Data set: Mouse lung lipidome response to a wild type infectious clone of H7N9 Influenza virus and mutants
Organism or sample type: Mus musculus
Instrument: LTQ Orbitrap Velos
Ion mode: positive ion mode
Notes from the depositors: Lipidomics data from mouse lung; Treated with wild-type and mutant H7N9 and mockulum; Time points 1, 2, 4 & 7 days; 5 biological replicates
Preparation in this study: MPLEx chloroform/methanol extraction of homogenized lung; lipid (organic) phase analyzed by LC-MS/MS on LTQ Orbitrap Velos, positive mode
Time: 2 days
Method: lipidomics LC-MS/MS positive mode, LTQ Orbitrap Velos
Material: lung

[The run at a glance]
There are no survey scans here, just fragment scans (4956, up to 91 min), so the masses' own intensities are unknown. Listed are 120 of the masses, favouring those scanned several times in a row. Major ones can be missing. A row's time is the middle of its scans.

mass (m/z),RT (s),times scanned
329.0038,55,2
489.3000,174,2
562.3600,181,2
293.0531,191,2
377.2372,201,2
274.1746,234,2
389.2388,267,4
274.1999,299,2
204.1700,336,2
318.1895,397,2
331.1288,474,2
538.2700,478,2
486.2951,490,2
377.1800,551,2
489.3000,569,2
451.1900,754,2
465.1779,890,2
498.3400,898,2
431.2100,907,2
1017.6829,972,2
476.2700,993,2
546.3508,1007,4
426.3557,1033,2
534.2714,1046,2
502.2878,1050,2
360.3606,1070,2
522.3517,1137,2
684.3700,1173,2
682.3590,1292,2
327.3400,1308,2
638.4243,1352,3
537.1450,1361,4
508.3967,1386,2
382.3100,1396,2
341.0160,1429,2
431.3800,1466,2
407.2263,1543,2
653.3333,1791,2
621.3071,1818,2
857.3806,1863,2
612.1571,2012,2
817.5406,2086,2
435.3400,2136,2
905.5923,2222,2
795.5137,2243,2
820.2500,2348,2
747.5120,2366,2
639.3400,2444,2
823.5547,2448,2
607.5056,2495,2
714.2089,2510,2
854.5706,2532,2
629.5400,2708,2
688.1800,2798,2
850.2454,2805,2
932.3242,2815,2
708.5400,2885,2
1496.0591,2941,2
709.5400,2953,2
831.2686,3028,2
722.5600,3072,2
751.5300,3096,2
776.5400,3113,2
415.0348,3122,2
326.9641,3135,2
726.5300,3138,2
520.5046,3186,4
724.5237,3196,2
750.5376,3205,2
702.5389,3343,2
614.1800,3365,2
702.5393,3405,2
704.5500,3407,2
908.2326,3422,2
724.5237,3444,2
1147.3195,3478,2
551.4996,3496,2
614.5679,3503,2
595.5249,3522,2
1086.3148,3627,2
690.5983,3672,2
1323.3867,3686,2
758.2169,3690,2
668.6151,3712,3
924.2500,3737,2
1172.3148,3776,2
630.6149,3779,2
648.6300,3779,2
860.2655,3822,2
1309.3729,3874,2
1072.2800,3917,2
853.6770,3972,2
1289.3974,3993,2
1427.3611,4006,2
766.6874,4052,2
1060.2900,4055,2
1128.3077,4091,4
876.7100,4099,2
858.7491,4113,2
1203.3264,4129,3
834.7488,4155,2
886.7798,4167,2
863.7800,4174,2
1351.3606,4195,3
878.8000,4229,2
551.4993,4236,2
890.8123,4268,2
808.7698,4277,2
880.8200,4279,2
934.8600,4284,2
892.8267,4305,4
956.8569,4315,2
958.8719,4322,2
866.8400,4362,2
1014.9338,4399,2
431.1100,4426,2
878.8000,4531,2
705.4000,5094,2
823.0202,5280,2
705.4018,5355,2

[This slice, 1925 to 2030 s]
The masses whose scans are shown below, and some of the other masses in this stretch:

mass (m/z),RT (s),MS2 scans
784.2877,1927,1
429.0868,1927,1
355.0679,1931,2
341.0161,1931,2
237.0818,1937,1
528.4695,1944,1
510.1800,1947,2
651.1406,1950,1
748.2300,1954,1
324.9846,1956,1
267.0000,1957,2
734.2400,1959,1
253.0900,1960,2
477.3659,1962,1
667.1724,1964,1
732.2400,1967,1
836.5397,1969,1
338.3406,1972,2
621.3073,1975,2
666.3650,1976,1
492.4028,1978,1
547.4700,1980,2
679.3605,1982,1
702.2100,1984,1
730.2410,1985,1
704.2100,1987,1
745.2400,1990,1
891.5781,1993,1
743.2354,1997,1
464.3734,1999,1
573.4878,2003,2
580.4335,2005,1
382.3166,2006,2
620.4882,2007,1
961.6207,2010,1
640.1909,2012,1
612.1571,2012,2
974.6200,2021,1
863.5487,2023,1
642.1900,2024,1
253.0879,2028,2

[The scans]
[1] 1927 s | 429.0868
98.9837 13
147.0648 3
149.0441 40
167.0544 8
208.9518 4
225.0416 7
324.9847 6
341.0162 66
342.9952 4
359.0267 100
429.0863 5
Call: Reads as siloxane background ion.

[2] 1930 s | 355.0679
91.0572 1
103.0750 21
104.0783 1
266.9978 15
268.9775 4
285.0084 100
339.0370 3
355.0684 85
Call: Reads as siloxane background ion.

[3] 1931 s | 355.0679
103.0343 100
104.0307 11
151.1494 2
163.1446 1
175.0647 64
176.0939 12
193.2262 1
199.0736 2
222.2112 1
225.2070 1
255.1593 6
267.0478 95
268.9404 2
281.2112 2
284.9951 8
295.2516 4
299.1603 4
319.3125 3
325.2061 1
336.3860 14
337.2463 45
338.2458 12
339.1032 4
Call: Reads as siloxane background ion. A better scan would help confirm this.

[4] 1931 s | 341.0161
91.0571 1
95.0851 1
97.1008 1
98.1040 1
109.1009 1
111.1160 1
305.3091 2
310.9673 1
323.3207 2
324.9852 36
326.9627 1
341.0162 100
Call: Formula candidates: C10H15O9P2+, score 0.42. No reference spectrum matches.

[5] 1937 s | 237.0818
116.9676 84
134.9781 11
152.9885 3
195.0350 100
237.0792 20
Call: Reads as inorganic or metal-containing ion.

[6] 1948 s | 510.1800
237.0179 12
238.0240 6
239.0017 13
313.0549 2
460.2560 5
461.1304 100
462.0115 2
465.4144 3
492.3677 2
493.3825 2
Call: Formula: undetermined. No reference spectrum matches.

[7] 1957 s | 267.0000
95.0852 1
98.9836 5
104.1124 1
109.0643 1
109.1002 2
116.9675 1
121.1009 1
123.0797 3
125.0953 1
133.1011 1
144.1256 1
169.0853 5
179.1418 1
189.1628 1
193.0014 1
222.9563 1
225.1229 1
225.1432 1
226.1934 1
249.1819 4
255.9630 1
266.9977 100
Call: Precursor loses C2H2O3 to 193.0014. Formula: undetermined. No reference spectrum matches.

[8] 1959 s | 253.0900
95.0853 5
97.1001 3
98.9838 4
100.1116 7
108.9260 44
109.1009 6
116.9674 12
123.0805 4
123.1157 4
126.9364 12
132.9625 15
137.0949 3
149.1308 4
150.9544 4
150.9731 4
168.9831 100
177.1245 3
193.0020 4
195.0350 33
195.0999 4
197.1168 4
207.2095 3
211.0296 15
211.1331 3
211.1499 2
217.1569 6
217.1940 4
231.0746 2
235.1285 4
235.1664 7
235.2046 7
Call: Small ions: 109.1009 C8H13+. Formula: undetermined. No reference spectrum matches.

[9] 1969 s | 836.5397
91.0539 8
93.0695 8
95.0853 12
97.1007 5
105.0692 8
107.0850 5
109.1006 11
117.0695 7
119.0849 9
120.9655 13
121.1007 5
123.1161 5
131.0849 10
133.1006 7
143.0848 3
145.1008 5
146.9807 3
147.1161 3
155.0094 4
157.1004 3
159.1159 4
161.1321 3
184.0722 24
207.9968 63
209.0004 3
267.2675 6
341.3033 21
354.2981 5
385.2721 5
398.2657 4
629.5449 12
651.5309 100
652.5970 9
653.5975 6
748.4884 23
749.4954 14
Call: A weak lead: PS 40:6, C46H78NO10P, [M+H]+.
Fragment ions:
  91.0539 C7H7+
  93.0695 C7H9+
  95.0853 C7H11+
  97.1007 C7H13+
  105.0692 C8H9+
  107.0850 C8H11+
  109.1006 C8H13+
  117.0695 C9H9+
  119.0849 C9H11+
  121.1007 C9H13+
  123.1161 C9H15+
  131.0849 C10H11+
  133.1006 C10H13+
  145.1008 C11H13+
  155.0094 C3H8O5P+
  184.0722 C5H15NO4P+
  267.2675 C18H35O+
  341.3033 C21H41O3+
  354.2981 C21H40NO3+
  385.2721 C25H37O3+
  629.5449 C41H73O4+
  652.5970 C44H78NO2+ loss of C2HO8P
  748.4884 C42H71NO8P+ loss of C4H8O2

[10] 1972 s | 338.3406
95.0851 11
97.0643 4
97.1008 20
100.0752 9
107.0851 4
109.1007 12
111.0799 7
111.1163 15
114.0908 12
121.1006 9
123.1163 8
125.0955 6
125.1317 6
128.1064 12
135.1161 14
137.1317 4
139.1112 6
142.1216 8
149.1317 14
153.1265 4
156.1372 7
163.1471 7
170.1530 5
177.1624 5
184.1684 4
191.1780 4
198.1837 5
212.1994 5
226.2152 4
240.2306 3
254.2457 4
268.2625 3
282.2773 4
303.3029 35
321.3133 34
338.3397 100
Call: Ion C22H44NO+, likely [M+H]+ of C22H43NO; structure open.
Fragment ions:
  95.0851 C7H11+
  97.0643 C6H9O+
  97.1008 C7H13+
  100.0752 C5H10NO+
  107.0851 C8H11+
  109.1007 C8H13+
  111.0799 C7H11O+
  111.1163 C8H15+
  114.0908 C6H12NO+
  121.1006 C9H13+
  123.1163 C9H15+
  125.0955 C8H13O+
  125.1317 C9H17+
  128.1064 C7H14NO+
  135.1161 C10H15+
  137.1317 C10H17+
  139.1112 C9H15O+ loss of C13H29N
  142.1216 C8H16NO+ loss of C14H28
  149.1317 C11H17+
  153.1265 C10H17O+ loss of C12H27N
  156.1372 C9H18NO+ loss of C13H26
  163.1471 C12H19+
  170.1530 C10H20NO+ loss of C12H24
  177.1624 C13H21+
  184.1684 C11H22NO+ loss of C11H22
  198.1837 C12H24NO+ loss of C10H20
  212.1994 C13H26NO+ loss of C9H18
  226.2152 C14H28NO+ loss of C8H16
  240.2306 C15H30NO+ loss of C7H14
  254.2457 C16H32NO+ loss of C6H12
  268.2625 C17H34NO+ loss of C5H10
  282.2773 C18H36NO+ loss of C4H8
  303.3029 C22H39+ loss of H2O + NH3
  321.3133 C22H41O+ loss of NH3
  338.3397 C22H44NO+ (precursor)

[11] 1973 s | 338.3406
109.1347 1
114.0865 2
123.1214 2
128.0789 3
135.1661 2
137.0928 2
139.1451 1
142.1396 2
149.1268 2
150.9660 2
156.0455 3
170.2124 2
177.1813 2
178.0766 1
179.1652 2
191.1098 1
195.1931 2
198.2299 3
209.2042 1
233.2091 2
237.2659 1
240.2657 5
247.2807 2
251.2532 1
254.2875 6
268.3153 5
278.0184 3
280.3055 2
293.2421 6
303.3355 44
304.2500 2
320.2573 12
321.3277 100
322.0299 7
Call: Composition C22H44NO+; not identified further. A better scan would help confirm this. Some main peaks are unassigned, so the spectrum may be mixed.

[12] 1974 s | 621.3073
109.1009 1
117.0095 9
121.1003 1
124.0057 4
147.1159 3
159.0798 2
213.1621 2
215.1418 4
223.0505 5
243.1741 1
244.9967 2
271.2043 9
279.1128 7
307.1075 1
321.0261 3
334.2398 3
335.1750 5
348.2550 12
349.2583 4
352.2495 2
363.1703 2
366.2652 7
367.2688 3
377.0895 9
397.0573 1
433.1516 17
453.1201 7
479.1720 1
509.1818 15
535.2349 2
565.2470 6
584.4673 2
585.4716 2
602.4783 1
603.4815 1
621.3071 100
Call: Tentative composition C33H51O7P2+.
Fragment ions:
  109.1009 C8H13+
  121.1003 C9H13+
  147.1159 C11H15+
  159.0798 C11H11O+
  213.1621 C16H21+
  215.1418 C15H19O+
  223.0505 C11H12O3P+
  243.1741 C17H23O+
  244.9967 C5H11O7P2+
  271.2043 C19H27O+
  279.1128 C15H20O3P+
  307.1075 C16H20O4P+
  321.0261 C11H15O7P2+
  335.1750 C19H28O3P+
  363.1703 C20H28O4P+
  377.0895 C15H23O7P2+
  397.0573 C17H19O7P2+
  433.1516 C19H31O7P2+ loss of C14H20
  453.1201 C21H27O7P2+ loss of C12H24
  479.1720 C24H33O6P2+ loss of C9H18O
  509.1818 C25H35O7P2+ loss of C8H16
  535.2349 C28H41O6P2+ loss of C5H10O
  565.2470 C29H43O7P2+ loss of C4H8
  621.3071 C33H51O7P2+ (precursor)
Candidates for C33H50O7P2 [M+H]+, with the chance of each:
  CC(C)(C)c1ccc(OP2OCC3(CO2)COP(=O)(Oc2ccc(C(C)(C)C)cc2C(C)(C)C)OC3)c(C(C)(C)C)c1, p=0.51
  other, p=0.49

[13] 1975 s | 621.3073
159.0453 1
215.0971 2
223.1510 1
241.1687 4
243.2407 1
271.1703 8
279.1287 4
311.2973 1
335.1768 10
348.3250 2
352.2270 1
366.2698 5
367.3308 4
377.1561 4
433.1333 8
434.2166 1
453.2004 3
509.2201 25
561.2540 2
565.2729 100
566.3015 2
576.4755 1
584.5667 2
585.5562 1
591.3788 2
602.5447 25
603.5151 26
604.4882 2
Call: Composition C33H51O7P2+; not identified further. A better scan would help confirm this. Some main peaks are unassigned, so the spectrum may be mixed.

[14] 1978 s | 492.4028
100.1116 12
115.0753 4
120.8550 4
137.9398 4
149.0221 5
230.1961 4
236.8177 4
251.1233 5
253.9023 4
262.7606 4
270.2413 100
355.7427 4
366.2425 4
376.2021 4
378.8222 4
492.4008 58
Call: Formula candidates: C30H54NO4+, score 0.58. If right, neutral C30H53NO4, [M+H]+. If C30H54NO4+: fragment formulas: 270.2413 C16H32NO2+, 149.0221 C8H5O3+, 100.1116 C6H14N+. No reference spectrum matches.

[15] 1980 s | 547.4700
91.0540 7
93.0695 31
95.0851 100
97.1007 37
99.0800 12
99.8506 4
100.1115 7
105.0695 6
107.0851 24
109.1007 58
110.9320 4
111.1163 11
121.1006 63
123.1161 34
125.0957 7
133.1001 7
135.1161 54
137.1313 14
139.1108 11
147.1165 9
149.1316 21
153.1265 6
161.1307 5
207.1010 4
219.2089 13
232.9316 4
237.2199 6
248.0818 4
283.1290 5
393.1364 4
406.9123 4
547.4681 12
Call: Ion C35H63O4+, likely [M+H-H2O]+ of C35H64O5; structure open. Class: Glycerolipids.
Fragment ions:
  91.0540 C7H7+
  93.0695 C7H9+
  95.0851 C7H11+
  97.1007 C7H13+
  99.0800 C6H11O+
  105.0695 C8H9+
  107.0851 C8H11+
  109.1007 C8H13+
  111.1163 C8H15+
  121.1006 C9H13+
  123.1161 C9H15+
  125.0957 C8H13O+
  133.1001 C10H13+
  135.1161 C10H15+
  137.1313 C10H17+
  139.1108 C9H15O+
  147.1165 C11H15+
  149.1316 C11H17+
  153.1265 C10H17O+
  207.1010 C12H15O3+
  219.2089 C16H27+
  237.2199 C16H29O+
  547.4681 C35H63O4+ (precursor)

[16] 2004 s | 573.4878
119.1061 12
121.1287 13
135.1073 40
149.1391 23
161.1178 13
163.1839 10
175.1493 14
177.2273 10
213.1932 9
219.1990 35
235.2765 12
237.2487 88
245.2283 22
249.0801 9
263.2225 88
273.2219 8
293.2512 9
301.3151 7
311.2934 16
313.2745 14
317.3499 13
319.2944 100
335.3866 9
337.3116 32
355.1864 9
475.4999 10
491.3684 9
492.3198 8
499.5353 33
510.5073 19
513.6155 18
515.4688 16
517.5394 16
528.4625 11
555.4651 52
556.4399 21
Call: Small ions: 149.1391 C5H17N4O+, 119.1061 C6H15O2+. Formula: undetermined. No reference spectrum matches.

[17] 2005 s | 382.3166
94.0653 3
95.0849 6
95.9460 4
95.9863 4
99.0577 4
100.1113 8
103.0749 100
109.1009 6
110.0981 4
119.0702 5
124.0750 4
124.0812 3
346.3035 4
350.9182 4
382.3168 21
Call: Small ions: 119.0702 C5H11O3+, 109.1009 C8H13+, 103.0749 C5H11O2+, 100.1113 C6H14N+, 95.0849 C7H11+. Formula: undetermined. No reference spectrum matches.

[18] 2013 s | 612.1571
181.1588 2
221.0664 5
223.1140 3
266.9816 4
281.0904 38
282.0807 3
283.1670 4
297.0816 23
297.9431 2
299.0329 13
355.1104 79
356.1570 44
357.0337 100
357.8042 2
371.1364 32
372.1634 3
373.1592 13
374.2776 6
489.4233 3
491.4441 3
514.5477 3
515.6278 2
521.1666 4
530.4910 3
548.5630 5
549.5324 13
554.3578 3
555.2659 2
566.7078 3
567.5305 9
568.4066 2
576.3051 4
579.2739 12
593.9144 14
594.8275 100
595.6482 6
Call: Reads as siloxane background ion. A better scan would help confirm this.

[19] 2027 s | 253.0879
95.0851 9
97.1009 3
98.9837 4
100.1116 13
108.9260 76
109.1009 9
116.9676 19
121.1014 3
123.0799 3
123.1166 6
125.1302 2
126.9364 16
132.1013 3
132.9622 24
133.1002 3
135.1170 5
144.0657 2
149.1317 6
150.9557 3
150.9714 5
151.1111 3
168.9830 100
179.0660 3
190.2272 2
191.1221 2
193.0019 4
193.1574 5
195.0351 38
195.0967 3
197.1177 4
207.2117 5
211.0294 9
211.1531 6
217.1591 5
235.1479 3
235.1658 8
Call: Small ions: 149.1317 C11H17+, 123.1166 C9H15+, 109.1009 C8H13+, 95.0851 C7H11+. Formula: undetermined. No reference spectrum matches.

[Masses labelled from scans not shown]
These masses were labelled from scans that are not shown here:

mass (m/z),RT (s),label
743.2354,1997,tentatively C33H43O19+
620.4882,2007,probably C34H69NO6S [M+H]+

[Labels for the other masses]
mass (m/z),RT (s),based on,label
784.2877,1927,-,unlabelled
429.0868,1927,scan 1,probably a siloxane background ion
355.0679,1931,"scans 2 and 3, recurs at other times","probably a siloxane background ion (perhaps background, or a peak's tail)"
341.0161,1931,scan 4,unlabelled
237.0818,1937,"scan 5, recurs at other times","probably an inorganic or metal-containing ion (perhaps background, or a peak's tail)"
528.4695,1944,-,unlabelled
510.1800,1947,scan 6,unlabelled
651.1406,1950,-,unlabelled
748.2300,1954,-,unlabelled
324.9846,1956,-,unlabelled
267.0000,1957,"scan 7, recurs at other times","unlabelled (perhaps background, or a peak's tail)"
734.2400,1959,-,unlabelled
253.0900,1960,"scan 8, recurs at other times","unlabelled (perhaps background, or a peak's tail)"
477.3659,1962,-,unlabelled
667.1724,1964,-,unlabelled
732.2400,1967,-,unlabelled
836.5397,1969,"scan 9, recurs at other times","tentatively PS 40:6, C46H78NO10P [M+H]+ (perhaps background, or a peak's tail)"
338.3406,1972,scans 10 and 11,probably C22H43NO [M+H]+
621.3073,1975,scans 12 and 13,tentatively C33H51O7P2+
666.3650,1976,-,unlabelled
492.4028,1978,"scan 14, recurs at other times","unlabelled (perhaps background, or a peak's tail)"
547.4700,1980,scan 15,probably C35H64O5 [M+H-H2O]+
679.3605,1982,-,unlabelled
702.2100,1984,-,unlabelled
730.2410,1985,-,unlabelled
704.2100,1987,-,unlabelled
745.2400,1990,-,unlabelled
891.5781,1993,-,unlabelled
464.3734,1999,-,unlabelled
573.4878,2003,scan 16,unlabelled
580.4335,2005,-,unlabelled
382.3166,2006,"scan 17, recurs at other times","unlabelled (perhaps background, or a peak's tail)"
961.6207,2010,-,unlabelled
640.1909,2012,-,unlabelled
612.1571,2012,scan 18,probably a siloxane background ion
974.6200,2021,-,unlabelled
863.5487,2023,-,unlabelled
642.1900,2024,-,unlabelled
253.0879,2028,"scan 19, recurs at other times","unlabelled (perhaps background, or a peak's tail)"